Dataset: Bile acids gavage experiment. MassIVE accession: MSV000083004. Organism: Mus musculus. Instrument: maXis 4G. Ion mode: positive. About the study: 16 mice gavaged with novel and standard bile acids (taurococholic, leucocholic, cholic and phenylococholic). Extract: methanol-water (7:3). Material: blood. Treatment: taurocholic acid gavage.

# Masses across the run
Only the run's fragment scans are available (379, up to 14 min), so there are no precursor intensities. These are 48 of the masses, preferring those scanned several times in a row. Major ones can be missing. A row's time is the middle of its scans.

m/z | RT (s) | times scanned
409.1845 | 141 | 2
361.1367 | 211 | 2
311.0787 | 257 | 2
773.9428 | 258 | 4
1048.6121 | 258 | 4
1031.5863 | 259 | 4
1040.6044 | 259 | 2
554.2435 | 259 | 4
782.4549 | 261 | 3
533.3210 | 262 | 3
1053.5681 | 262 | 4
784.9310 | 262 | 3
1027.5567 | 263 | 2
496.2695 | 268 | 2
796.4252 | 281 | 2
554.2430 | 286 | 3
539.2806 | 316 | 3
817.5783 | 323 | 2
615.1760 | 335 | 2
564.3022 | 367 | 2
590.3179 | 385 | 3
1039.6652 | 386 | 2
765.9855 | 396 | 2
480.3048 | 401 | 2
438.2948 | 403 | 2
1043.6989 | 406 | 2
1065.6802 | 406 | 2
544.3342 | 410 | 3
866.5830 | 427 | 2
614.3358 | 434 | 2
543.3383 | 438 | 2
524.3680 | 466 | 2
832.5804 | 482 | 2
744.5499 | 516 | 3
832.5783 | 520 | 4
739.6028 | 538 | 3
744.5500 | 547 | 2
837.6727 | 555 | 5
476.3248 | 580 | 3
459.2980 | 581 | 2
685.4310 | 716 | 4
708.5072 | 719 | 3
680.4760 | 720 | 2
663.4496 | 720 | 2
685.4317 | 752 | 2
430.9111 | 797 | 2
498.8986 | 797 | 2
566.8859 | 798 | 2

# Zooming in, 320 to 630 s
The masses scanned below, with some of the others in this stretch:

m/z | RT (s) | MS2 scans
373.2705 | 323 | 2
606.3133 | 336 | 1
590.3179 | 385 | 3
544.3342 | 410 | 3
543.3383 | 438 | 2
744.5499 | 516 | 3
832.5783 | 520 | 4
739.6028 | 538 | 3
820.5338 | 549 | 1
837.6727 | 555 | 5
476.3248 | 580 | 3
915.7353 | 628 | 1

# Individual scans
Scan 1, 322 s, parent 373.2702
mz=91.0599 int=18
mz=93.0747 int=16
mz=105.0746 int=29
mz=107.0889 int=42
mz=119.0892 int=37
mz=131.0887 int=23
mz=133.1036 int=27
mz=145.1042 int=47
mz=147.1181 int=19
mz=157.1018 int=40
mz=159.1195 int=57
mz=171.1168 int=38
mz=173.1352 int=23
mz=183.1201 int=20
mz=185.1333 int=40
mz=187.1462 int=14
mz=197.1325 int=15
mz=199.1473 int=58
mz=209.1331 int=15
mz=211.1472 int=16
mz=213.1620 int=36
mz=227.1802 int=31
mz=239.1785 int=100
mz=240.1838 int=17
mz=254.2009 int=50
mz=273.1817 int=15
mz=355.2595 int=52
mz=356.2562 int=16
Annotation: Ion formula C24H37O3+; adduct and structure open.

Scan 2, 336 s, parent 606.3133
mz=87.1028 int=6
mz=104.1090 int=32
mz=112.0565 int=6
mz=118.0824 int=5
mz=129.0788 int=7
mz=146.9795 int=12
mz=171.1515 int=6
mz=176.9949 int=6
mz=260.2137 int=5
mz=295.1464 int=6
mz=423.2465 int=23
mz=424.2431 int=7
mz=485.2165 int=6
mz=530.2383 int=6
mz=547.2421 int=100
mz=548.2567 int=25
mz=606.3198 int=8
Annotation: Fragments: 547.2421 C27H41NaO8P+, 424.2431 C17H40NNaO7P+. Ion formula probably C30H50NNaO8P+. Confidence 0.70. Likely class: Glycerophospholipids.

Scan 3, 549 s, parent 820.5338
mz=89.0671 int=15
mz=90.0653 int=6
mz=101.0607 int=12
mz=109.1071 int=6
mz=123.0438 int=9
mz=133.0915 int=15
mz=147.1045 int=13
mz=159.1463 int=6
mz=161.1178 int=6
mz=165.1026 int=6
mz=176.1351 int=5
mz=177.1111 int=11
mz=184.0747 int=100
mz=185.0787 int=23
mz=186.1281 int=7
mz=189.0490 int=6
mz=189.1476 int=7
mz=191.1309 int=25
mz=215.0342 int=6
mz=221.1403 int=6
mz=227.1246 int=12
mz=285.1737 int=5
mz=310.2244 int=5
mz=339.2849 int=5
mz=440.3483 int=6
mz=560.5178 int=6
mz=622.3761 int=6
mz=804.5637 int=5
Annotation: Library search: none. No formula scored well. Fragments with one fitting formula: 165.1026 C9H13N2O+, 161.1178 C8H17O3+.

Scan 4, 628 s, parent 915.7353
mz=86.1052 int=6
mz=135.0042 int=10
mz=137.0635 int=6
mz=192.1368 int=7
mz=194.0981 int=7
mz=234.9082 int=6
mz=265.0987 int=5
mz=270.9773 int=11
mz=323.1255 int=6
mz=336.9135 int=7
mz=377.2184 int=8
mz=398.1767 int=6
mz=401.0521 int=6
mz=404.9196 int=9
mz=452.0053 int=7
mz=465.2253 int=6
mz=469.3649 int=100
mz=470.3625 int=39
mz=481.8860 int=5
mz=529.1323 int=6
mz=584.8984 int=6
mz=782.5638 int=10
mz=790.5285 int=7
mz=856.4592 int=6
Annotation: Peaks explained: 469.3649 C29H50NaO3+, 465.2253 C26H34NaO6+, 323.1255 C18H20NaO4+. Ion formula probably C58H100NaO6+. Confidence 0.76.

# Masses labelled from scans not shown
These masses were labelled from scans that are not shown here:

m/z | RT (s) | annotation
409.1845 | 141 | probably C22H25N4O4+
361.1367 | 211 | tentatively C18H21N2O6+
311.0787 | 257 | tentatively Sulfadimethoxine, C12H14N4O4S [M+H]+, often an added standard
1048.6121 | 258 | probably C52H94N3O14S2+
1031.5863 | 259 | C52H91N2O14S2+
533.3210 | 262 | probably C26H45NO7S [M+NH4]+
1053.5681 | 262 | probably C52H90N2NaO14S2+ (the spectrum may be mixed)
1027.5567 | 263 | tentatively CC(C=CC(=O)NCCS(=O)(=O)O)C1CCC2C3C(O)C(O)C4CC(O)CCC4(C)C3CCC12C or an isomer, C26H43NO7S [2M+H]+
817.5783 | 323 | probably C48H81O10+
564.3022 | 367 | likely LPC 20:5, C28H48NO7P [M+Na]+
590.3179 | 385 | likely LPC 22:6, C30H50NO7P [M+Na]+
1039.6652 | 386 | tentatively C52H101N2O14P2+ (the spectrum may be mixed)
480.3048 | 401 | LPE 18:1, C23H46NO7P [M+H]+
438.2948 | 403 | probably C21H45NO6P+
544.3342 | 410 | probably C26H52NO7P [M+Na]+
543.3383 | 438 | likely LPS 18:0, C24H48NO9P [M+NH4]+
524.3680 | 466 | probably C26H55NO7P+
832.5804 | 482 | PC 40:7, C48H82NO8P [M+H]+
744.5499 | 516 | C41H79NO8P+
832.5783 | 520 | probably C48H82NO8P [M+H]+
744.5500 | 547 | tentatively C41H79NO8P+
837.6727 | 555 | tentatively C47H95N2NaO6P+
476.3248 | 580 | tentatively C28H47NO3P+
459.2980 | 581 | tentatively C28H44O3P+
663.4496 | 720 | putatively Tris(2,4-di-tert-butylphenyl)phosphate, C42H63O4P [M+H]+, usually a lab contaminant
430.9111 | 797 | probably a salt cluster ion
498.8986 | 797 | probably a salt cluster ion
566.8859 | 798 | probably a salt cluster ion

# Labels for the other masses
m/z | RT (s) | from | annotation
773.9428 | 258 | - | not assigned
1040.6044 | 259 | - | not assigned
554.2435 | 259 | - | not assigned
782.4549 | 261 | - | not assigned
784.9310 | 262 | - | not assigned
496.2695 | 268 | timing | probably [M+H-H2O]+ of the molecule that gives 1027.5567 (C26H43NO7S)
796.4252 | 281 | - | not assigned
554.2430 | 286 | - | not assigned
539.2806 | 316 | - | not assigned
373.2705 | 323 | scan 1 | probably C24H37O3+
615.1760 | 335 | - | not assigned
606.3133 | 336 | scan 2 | tentatively C30H50NNaO8P+
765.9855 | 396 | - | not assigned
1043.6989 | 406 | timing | probably [2M+H]+ of the molecule that gives 544.3342 (C26H52NO7P)
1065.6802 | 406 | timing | probably [2M+Na]+ of the molecule that gives 544.3342 (C26H52NO7P)
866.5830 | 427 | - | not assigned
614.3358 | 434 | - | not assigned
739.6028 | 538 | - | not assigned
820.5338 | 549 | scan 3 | not assigned
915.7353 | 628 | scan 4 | tentatively C58H100NaO6+
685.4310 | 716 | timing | probably [M+Na]+ of the molecule that gives 663.4496 (putatively Tris(2,4-di-tert-butylphenyl)phosphate), usually a lab contaminant
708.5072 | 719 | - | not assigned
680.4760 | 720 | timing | probably [M+NH4]+ of the molecule that gives 663.4496 (putatively Tris(2,4-di-tert-butylphenyl)phosphate), usually a lab contaminant
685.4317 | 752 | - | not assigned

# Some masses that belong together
- At 263 s, 2 masses probably come from one molecule, tentatively CC(C=CC(=O)NCCS(=O)(=O)O)C1CCC2C3C(O)C(O)C4CC(O)CCC4(C)C3CCC12C or an isomer (C26H43NO7S): 1027.5567 [2M+H]+ and 496.2695 [M+H-H2O]+.
- At 410 s, 3 masses probably come from one molecule, C26H52NO7P: 544.3342 [M+Na]+, 1043.6989 [2M+H]+ and 1065.6802 [2M+Na]+.
- At 720 s, 3 masses probably come from one molecule, putatively Tris(2,4-di-tert-butylphenyl)phosphate (C42H63O4P), usually a lab contaminant: 663.4496 [M+H]+, 685.4310 [M+Na]+ and 680.4760 [M+NH4]+.